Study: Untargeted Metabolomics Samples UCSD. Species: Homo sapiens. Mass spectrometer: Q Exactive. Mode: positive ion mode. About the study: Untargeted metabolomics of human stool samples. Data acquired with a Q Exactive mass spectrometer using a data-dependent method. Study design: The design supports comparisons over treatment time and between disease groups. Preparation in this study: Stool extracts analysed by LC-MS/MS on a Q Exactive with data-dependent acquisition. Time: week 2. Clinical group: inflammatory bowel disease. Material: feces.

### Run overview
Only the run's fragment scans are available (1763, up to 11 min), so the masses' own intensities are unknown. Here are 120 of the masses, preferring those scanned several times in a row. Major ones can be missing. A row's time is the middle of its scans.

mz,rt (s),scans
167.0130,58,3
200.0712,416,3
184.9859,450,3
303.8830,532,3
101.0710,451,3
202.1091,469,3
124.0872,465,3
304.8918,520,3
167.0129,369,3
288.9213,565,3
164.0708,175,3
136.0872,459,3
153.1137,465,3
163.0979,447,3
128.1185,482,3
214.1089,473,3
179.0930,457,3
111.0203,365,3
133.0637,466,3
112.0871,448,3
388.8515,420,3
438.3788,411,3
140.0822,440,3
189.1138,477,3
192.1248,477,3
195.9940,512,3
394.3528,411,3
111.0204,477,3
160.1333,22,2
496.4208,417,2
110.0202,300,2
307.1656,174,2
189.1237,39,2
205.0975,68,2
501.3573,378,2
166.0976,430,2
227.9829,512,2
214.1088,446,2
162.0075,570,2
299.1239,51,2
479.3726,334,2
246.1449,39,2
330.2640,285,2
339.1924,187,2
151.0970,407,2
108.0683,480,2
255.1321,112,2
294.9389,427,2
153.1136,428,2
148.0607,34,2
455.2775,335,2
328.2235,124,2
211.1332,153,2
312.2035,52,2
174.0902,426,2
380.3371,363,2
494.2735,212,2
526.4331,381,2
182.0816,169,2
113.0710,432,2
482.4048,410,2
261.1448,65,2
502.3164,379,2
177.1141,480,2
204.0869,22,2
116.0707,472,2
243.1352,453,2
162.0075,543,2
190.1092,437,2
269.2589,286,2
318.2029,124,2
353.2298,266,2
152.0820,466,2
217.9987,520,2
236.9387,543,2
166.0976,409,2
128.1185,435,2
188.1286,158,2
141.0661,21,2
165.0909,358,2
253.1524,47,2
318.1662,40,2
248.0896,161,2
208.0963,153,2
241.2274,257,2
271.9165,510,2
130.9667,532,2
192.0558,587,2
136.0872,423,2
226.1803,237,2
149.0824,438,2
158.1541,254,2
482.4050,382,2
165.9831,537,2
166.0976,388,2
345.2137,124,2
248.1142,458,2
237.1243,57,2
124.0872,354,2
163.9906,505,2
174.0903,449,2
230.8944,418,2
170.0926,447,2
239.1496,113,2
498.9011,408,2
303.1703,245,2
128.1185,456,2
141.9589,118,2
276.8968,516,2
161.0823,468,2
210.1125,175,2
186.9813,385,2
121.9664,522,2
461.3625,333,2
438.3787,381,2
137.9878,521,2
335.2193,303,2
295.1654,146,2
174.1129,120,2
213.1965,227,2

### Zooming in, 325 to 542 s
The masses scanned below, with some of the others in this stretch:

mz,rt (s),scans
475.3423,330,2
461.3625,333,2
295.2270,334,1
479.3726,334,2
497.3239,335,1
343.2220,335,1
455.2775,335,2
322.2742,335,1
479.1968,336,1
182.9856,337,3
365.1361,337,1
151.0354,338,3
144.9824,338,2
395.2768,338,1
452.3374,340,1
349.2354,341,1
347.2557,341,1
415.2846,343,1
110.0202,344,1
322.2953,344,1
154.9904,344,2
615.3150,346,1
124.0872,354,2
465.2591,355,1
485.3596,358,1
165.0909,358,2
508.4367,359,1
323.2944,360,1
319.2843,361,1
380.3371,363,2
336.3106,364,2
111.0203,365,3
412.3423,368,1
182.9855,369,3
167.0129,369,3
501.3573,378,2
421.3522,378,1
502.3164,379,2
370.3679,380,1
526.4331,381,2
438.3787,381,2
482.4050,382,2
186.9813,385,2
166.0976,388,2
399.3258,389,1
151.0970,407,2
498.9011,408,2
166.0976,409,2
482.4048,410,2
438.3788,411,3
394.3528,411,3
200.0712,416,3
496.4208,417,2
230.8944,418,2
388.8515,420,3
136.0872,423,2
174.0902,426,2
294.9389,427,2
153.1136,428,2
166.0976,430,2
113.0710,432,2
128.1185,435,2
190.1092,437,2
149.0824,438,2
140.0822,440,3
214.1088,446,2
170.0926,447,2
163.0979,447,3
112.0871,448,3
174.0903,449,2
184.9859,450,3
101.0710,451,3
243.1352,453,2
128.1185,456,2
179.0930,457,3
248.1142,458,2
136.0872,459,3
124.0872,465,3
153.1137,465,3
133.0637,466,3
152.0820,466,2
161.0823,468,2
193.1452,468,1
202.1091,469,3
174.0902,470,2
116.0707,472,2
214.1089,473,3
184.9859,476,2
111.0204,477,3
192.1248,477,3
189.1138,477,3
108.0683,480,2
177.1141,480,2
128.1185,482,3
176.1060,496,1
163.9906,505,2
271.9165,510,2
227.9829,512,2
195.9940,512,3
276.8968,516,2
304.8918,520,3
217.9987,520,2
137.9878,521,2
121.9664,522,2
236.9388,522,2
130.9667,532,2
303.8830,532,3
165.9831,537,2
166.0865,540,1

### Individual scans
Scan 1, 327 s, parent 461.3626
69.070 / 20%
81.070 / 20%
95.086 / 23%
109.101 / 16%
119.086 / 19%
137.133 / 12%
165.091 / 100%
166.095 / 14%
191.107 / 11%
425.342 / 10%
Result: The ion is C29H49O4+. Confidence 0.99. Class: Prenol lipids.
Peaks:
- 69.070: C5H9+
- 81.070: C6H9+
- 95.086: C7H11+
- 109.101: C8H13+
- 119.086: C9H11+
- 137.133: C10H17+
- 165.091: C10H13O2+
- 191.107: C12H15O2+
- 425.342: C29H45O2+ (loss of 2 H2O)

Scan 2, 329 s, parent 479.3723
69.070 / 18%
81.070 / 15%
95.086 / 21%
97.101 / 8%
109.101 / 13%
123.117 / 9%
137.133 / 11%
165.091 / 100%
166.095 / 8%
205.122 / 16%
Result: Tentatively Cc1c(C)c2c(c(C)c1O)CCC(C)(CCCC(C)CCCC(C)(O)CCC(O)C(C)(C)O)O2 or a related isomer (C29H50O5, [M+H]+). Confidence 0.51.
Peaks:
- 69.070: C5H9+
- 81.070: C6H9+
- 95.086: C7H11+
- 97.101: C7H13+
- 109.101: C8H13+
- 123.117: C9H15+
- 137.133: C10H17+
- 165.091: C10H13O2+
- 205.122: C13H17O2+
Candidates for C29H50O5 [M+H]+, with the chance of each:
- Cc1c(C)c2c(c(C)c1O)CCC(C)(CCCC(C)CCCC(C)(O)CCC(O)C(C)(C)O)O2 12%
- CCC(O)C(O)CCC(C)(O)CCCC(C)CCCC1(C)CCc2c(C)c(O)c(C)c(C)c2O1 6%
- Cc1c(C)c2c(c(C)c1O)CCC(C)(CCCC(CO)CCCC(CO)CCCC(C)CO)O2 4%
- not listed 78%

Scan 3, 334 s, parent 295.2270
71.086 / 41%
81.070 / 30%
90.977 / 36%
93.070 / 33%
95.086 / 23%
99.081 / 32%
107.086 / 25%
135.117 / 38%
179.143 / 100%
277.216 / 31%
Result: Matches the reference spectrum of FA 18:3;O: C18H30O3, ion [M+H]+. The places of the oxygens and of any double bond are not determined.
Peaks:
- 71.086: C5H11+
- 81.070: C6H9+
- 93.070: C7H9+
- 95.086: C7H11+
- 99.081: C6H11O+
- 107.086: C8H11+
- 135.117: C10H15+
- 179.143: C12H19O+
- 277.216: C18H29O2+ (loss of H2O)

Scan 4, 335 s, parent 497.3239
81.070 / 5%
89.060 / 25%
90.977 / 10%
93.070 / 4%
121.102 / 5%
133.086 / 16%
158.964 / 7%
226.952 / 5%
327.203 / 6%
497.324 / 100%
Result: The ion is C29H46NaO5+. This ion alone may not settle the call. Confidence 0.94.
Peaks:
- 81.070: C6H9+
- 93.070: C7H9+
- 121.102: C9H13+
- 497.324: precursor

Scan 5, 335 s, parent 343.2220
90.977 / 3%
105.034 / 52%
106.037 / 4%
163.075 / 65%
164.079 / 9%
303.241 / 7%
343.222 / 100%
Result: Tentative formulas, best first: C17H31N2O5+, score 0.11. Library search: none.

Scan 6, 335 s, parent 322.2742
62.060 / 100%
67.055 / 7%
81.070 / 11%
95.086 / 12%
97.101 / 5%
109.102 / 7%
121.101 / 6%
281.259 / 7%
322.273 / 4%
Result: A weak lead: NAE 18:3, C20H35NO2, [M+H]+. Confidence 0.96.
Peaks:
- 62.060: C2H8NO+
- 67.055: C5H7+
- 81.070: C6H9+
- 95.086: C7H11+
- 97.101: C7H13+
- 109.102: C8H13+
- 121.101: C9H13+
- 322.273: precursor

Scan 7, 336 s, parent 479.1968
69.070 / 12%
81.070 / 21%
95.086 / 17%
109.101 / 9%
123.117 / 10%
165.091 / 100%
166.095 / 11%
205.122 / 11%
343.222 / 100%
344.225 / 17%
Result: By mass alone: 123.117 C9H15+, 109.101 C8H13+, 95.086 C7H11+, 81.070 C6H9+, 69.070 C5H9+. No confident formula. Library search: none.

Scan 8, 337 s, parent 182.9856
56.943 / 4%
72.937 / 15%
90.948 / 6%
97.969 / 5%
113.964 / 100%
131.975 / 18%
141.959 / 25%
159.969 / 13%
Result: Reads as inorganic or metal-containing ion. Confidence 0.80.

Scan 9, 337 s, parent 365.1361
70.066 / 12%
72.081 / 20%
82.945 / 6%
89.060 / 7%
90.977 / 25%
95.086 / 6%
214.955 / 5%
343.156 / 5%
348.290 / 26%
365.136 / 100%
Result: By mass alone: 95.086 C7H11+, 89.060 C4H9O2+, 72.081 C4H10N+, 70.066 C4H8N+. Commonly read as 89.060 (polyethylene glycol unit), 70.066 (proline immonium), though other structures fit. No confident formula. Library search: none.

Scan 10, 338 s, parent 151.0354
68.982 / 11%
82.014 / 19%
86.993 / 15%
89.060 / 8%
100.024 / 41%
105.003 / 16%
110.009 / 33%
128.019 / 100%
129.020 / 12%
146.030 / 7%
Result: Reads as magnesium adduct ion (MgC5H7N2O2+). Confidence 0.79.

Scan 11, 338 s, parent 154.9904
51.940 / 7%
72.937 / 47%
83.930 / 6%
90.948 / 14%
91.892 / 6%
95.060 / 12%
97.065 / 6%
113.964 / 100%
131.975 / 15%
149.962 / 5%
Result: Reads as inorganic or metal-containing ion. Confidence 0.80.

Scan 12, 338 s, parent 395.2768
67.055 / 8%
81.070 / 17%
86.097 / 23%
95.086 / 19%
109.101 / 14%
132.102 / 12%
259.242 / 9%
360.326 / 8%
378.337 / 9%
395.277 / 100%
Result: By mass alone: 132.102 C6H14NO2+, 109.101 C8H13+, 95.086 C7H11+, 86.097 C5H12N+, 81.070 C6H9+, 67.055 C5H7+. Commonly read as 86.097 (leucine or isoleucine immonium), though other structures fit. No confident formula. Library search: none.

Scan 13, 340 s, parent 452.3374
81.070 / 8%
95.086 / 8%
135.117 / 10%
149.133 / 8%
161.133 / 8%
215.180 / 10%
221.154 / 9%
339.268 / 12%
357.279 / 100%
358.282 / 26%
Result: The ion is C26H46NO5+. Confidence 0.98.
Peaks:
- 81.070: C6H9+
- 95.086: C7H11+
- 135.117: C10H15+
- 149.133: C11H17+
- 161.133: C12H17+
- 215.180: C16H23+
- 221.154: C14H21O2+
- 339.268: C24H35O+
- 357.279: C24H37O2+

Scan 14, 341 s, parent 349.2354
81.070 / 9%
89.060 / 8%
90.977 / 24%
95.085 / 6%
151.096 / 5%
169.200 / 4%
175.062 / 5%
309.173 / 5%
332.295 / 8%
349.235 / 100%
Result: Ion formula probably C19H34NaO4+. This ion alone may not settle the call.

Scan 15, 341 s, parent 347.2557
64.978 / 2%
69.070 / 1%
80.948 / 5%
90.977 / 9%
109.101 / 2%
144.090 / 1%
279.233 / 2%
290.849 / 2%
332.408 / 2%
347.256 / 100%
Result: Ion formula probably C20H36NaO3+. This ion alone may not settle the call.

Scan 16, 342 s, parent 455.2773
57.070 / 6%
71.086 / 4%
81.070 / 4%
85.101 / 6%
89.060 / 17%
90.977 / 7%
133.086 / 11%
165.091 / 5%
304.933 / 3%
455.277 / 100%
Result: The ion is C26H40NaO5+. This ion alone may not settle the call. Confidence 0.95.
Peaks:
- 57.070: C4H9+
- 71.086: C5H11+
- 81.070: C6H9+
- 85.101: C6H13+
- 165.091: C10H13O2+
- 455.277: precursor

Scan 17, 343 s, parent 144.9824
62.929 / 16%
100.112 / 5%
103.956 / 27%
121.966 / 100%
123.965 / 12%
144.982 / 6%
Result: Reads as inorganic or metal-containing ion. Confidence 0.80.

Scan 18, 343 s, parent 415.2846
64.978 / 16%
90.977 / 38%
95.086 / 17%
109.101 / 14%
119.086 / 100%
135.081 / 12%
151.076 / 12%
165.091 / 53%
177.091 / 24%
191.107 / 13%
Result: Ion formula probably C26H39O4+. Confidence 0.87.
Peaks:
- 95.086: C7H11+
- 109.101: C8H13+
- 119.086: C9H11+
- 135.081: C9H11O+
- 151.076: C9H11O2+
- 165.091: C10H13O2+
- 177.091: C11H13O2+
- 191.107: C12H15O2+

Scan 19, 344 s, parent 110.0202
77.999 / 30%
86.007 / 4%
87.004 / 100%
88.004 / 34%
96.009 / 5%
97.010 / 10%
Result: Reads as inorganic or metal-containing ion. Confidence 0.91.

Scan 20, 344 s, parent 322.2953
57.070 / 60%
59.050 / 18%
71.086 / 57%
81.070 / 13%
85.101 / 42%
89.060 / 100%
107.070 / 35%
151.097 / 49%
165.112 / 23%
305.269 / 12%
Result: Tentatively 2-[2-(2-undecoxyethoxy)ethoxy]ethanol, CCCCCCCCCCCOCCOCCOCCO or a related isomer (C17H36O4, [M+NH4]+). Confidence 0.70.
Peaks:
- 57.070: C4H9+
- 59.050: C3H7O+
- 71.086: C5H11+
- 81.070: C6H9+
- 85.101: C6H13+
- 107.070: C4H11O3+
- 151.097: C6H15O4+
- 165.112: C7H17O4+
- 305.269: C17H37O4+ (loss of NH3)

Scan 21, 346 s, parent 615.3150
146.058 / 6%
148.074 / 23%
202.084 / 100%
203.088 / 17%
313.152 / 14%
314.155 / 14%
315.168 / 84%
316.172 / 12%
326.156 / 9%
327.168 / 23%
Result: Ion C33H44N4NaO6+, likely [M+Na]+ of C33H44N4O6; structure open. Confidence 0.95.
Peaks:
- 146.058: C7H9NNaO+
- 148.074: C7H11NNaO+
- 202.084: C10H13NNaO2+
- 313.152: C16H22N2NaO3+
- 314.155: C22H20NO+
- 315.168: C16H24N2NaO3+
- 326.156: C23H20NO+
- 327.168: C17H24N2NaO3+
Candidates for C33H44N4O6 [M+Na]+, with the chance of each:
- C=CC1=C(C)C(Cc2[nH]c(CC3=C(CCC(=O)O)C(C)C(=CC4NC(=O)C(C)C4CC)N3)c(CCC(=O)O)c2C)NC1=O 14%
- not listed 86%

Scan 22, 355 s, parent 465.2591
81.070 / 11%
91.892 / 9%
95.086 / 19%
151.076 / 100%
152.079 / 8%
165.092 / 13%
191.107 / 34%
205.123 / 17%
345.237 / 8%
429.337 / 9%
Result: By mass alone: 151.076 C9H11O2+, 95.086 C7H11+, 81.070 C6H9+. No confident formula. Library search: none.

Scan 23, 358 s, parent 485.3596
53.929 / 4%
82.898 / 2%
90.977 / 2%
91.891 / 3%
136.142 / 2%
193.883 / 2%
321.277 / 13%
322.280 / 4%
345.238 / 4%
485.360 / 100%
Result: The ion is C29H50NaO4+. This ion alone may not settle the call.

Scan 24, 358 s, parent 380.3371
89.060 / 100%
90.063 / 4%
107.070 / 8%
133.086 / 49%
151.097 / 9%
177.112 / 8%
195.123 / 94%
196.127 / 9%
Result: Tentatively 3,6,9,12-Tetraoxatetracosan-1-ol, CCCCCCCCCCCCOCCOCCOCCOCCO or a related isomer (C20H42O5, [M+NH4]+). Confidence 0.69.
Peaks:
- 107.070: C4H11O3+
- 151.097: C6H15O4+
- 195.123: C8H19O5+

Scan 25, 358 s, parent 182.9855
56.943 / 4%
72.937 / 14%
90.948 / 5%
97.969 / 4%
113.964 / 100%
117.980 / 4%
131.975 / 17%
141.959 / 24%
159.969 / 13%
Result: Reads as inorganic or metal-containing ion. Confidence 0.80.

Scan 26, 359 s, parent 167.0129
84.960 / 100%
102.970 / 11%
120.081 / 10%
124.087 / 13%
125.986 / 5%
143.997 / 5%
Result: Reads as calcium adduct ion (CaC5H7N2O2+). Confidence 0.86.

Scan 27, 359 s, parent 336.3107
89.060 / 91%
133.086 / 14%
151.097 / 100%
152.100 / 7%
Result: Likely Triethylene Glycol Monododecyl Ether, CCCCCCCCCCCCOCCOCCOCCO or a close isomer (C18H38O4, [M+NH4]+). Confidence 0.78. Class: Organooxygen compounds.
Peaks:
- 151.097: C6H15O4+

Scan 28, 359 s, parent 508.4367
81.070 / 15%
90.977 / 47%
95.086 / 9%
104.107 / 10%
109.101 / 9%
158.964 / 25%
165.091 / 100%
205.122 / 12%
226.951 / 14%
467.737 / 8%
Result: Ion formula probably C31H58NO4+. This scan alone may not settle the call. Confidence 0.72.
Peaks:
- 81.070: C6H9+
- 95.086: C7H11+
- 109.101: C8H13+
- 165.091: C10H13O2+
- 205.122: C13H17O2+

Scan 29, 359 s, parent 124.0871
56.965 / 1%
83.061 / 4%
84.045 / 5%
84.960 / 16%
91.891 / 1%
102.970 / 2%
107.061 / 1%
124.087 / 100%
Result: Ion formula probably C6H10N3+. This spectrum alone may not be enough to confirm it.

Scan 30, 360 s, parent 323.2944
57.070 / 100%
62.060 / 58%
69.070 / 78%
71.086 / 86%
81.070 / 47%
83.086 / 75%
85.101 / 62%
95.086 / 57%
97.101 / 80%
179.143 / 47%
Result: The ion is C21H39O2+. Confidence 1.00.
Peaks:
- 57.070: C4H9+
- 69.070: C5H9+
- 71.086: C5H11+
- 81.070: C6H9+
- 83.086: C6H11+
- 85.101: C6H13+
- 95.086: C7H11+
- 97.101: C7H13+
- 179.143: C12H19O+

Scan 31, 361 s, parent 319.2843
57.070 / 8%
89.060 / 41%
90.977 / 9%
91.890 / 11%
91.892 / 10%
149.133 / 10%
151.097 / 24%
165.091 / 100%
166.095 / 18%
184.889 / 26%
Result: The ion is C18H39O4+. This scan alone may not settle the call.

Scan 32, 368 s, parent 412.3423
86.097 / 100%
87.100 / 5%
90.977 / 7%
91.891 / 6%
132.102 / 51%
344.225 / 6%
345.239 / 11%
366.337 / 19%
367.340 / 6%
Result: The ion is C24H46NO4+. Confidence 1.00.
Peaks:
- 86.097: C5H12N+
- 132.102: C6H14NO2+
- 366.337: C23H44NO2+ (loss of CH2O2)

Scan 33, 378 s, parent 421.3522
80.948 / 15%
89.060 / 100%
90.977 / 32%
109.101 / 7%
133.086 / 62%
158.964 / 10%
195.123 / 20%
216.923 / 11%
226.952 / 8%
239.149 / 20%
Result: Ion C23H49O6+, likely [M+H]+ of C23H48O6; structure open. Confidence 0.94.
Peaks:
- 109.101: C8H13+
- 195.123: C8H19O5+
- 239.149: C10H23O6+
Candidates for C23H48O6 [M+H]+, with the chance of each:
- 2-[2-[2-[2-(2-tridecoxyethoxy)ethoxy]ethoxy]ethoxy]ethanol, CCCCCCCCCCCCCOCCOCCOCCOCCOCCO 30%
- not listed 70%

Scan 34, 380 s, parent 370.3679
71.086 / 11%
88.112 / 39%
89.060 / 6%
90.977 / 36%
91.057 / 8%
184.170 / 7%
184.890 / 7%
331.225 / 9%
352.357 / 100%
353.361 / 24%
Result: Ion formula probably C23H48NO2+. Confidence 0.80.
Peaks:
- 71.086: C5H11+
- 88.112: C5H14N+
- 184.170: C11H22NO+
- 352.357: C23H46NO+ (loss of H2O)

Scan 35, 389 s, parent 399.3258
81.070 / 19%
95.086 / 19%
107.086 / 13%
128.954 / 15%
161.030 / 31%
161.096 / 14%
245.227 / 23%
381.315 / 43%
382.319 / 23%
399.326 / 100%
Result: The ion is C27H43O2+. Confidence 0.99.
Peaks:
- 81.070: C6H9+
- 95.086: C7H11+
- 107.086: C8H11+
- 161.096: C11H13O+
- 245.227: C18H29+
- 381.315: C27H41O+ (loss of H2O)
- 399.326: precursor

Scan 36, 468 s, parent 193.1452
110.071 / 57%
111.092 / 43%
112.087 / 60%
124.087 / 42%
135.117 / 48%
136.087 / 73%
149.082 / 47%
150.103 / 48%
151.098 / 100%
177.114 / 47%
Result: Ion formula probably C10H17N4+. This ion alone may not settle the call. Confidence 0.52.
Peaks:
- 110.071: C5H8N3+ (loss of C5H9N)
- 111.092: C6H11N2+ (loss of C4H6N2)
- 112.087: C5H10N3+ (loss of C5H7N)
- 124.087: C6H10N3+ (loss of C4H7N)
- 136.087: C7H10N3+ (loss of C3H7N)
- 149.082: C7H9N4+ (loss of C3H8)
- 150.103: C8H12N3+ (loss of C2H5N)
- 151.098: C7H11N4+ (loss of C3H6)

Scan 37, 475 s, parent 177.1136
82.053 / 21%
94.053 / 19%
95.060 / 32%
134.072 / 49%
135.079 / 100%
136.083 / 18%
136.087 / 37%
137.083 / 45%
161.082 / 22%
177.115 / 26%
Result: The ion is C9H13N4+. This ion alone may not settle the call. Confidence 0.92.
Peaks:
- 94.053: C5H6N2+•
- 95.060: C5H7N2+ (loss of C4H6N2)
- 134.072: C7H8N3+ (loss of C2H5N)
- 135.079: C7H9N3+•
- 136.087: C7H10N3+ (loss of C2H3N)
- 137.083: C6H9N4+ (loss of C3H4)
- 161.082: C8H9N4+ (loss of CH4)
- 177.115: precursor

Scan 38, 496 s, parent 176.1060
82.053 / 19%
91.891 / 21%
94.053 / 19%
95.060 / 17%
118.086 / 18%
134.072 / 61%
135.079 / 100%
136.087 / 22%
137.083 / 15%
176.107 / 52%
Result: By mass alone: 137.083 C6H9N4+, 136.087 C7H10N3+, 134.072 C7H8N3+. No confident formula. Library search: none.

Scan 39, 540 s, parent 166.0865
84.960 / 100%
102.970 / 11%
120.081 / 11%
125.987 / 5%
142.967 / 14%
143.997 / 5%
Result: The ion is C9H12NO2+. Much of the strong signal is not assigned to this ion.

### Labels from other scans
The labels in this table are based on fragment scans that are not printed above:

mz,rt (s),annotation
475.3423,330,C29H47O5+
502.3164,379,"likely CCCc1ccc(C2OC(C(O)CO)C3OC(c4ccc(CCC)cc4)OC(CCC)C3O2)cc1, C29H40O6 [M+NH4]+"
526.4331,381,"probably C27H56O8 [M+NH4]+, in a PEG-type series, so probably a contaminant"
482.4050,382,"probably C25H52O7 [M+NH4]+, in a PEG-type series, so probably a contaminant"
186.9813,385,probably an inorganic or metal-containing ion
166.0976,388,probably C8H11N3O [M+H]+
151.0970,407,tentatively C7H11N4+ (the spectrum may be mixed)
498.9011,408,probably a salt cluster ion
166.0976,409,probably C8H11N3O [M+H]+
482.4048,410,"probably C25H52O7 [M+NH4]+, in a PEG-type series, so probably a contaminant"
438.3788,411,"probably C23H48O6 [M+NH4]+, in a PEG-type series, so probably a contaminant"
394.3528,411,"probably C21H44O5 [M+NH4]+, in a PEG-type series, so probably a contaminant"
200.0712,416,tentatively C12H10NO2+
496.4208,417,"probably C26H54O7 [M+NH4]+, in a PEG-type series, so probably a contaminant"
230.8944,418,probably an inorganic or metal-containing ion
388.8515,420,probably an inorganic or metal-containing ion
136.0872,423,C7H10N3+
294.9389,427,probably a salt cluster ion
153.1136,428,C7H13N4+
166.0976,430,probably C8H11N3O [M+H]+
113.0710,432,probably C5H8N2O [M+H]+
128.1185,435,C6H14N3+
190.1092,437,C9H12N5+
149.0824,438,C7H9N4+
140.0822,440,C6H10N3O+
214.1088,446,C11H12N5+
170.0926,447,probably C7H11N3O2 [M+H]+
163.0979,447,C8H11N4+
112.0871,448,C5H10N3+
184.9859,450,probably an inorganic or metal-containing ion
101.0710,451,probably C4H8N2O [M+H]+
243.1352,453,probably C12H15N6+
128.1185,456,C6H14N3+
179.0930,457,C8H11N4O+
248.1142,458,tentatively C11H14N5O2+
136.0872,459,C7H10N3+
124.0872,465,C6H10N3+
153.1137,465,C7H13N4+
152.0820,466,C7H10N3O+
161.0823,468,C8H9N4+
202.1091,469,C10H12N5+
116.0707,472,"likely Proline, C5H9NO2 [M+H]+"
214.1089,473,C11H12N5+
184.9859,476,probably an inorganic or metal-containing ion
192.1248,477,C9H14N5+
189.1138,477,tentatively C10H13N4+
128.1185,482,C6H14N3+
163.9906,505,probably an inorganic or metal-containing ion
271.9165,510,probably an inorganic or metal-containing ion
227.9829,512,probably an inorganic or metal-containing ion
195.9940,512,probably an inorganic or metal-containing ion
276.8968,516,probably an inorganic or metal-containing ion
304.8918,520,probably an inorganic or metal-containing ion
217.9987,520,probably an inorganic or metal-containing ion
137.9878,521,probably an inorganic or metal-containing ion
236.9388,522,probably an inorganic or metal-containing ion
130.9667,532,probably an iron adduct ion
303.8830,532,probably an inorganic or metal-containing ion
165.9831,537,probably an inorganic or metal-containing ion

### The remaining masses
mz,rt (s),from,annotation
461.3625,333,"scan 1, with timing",probably [M+H-H2O]+ of the molecule that gives 479.3726 (C29H50O5)
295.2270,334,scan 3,"putatively FA 18:3;O, C18H30O3 [M+H]+"
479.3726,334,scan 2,"tentatively Cc1c(C)c2c(c(C)c1O)CCC(C)(CCCC(C)CCCC(C)(O)CCC(O)C(C)(C)O)O2 or an isomer, C29H50O5 [M+H]+"
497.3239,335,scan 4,probably C29H46NaO5+
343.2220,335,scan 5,unknown
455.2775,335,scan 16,probably C26H40NaO5+
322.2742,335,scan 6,"tentatively NAE 18:3, C20H35NO2 [M+H]+"
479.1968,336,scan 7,unknown
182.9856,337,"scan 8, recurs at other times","probably an inorganic or metal-containing ion (perhaps background, or a peak's tail)"
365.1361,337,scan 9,unknown
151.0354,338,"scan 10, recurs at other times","probably a magnesium adduct ion (perhaps background, or a peak's tail)"
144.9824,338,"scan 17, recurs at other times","probably an inorganic or metal-containing ion (perhaps background, or a peak's tail)"
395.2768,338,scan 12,unknown
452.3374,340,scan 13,C26H46NO5+
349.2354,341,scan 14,tentatively C19H34NaO4+
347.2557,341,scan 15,tentatively C20H36NaO3+
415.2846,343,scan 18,tentatively C26H39O4+
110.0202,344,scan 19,probably an inorganic or metal-containing ion
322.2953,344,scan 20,"tentatively 2-[2-(2-undecoxyethoxy)ethoxy]ethanol or an isomer, C17H36O4 [M+NH4]+, usually a lab contaminant"
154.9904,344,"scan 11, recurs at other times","probably an inorganic or metal-containing ion (perhaps background, or a peak's tail)"
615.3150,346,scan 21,probably C33H44N4O6 [M+Na]+
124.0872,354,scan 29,tentatively C6H10N3+
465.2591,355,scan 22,unknown
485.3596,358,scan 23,probably C29H50NaO4+
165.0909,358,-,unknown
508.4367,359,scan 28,tentatively C31H58NO4+
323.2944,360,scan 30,C21H39O2+
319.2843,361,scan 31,probably C18H39O4+
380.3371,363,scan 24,"tentatively 3,6,9,12-Tetraoxatetracosan-1-ol or an isomer, C20H42O5 [M+NH4]+, usually a lab contaminant"
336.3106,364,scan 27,"likely Triethylene Glycol Monododecyl Ether or an isomer, C18H38O4 [M+NH4]+, usually a lab contaminant"
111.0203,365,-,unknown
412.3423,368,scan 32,C24H46NO4+
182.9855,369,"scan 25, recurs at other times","probably an inorganic or metal-containing ion (perhaps background, or a peak's tail)"
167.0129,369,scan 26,probably a calcium adduct ion
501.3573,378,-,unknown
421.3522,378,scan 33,probably C23H48O6 [M+H]+
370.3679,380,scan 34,tentatively C23H48NO2+
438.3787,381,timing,probably [M+NH4]+ of the molecule that gives 421.3522 (C23H48O6)
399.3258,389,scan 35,C27H43O2+
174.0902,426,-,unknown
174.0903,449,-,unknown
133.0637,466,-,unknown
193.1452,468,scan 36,tentatively C10H17N4+
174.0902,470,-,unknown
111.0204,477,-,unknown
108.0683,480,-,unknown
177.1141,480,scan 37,probably C9H13N4+
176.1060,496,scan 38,unknown
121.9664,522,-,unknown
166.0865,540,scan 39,probably C9H12NO2+ (the spectrum may be mixed)

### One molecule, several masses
- At 334 s, 2 masses probably come from one molecule, tentatively Cc1c(C)c2c(c(C)c1O)CCC(C)(CCCC(C)CCCC(C)(O)CCC(O)C(C)(C)O)O2 or an isomer (C29H50O5): 479.3726 [M+H]+ and 461.3625 [M+H-H2O]+.
- At 378 s, 2 masses probably come from one molecule, C23H48O6: 421.3522 [M+H]+ and 438.3787 [M+NH4]+.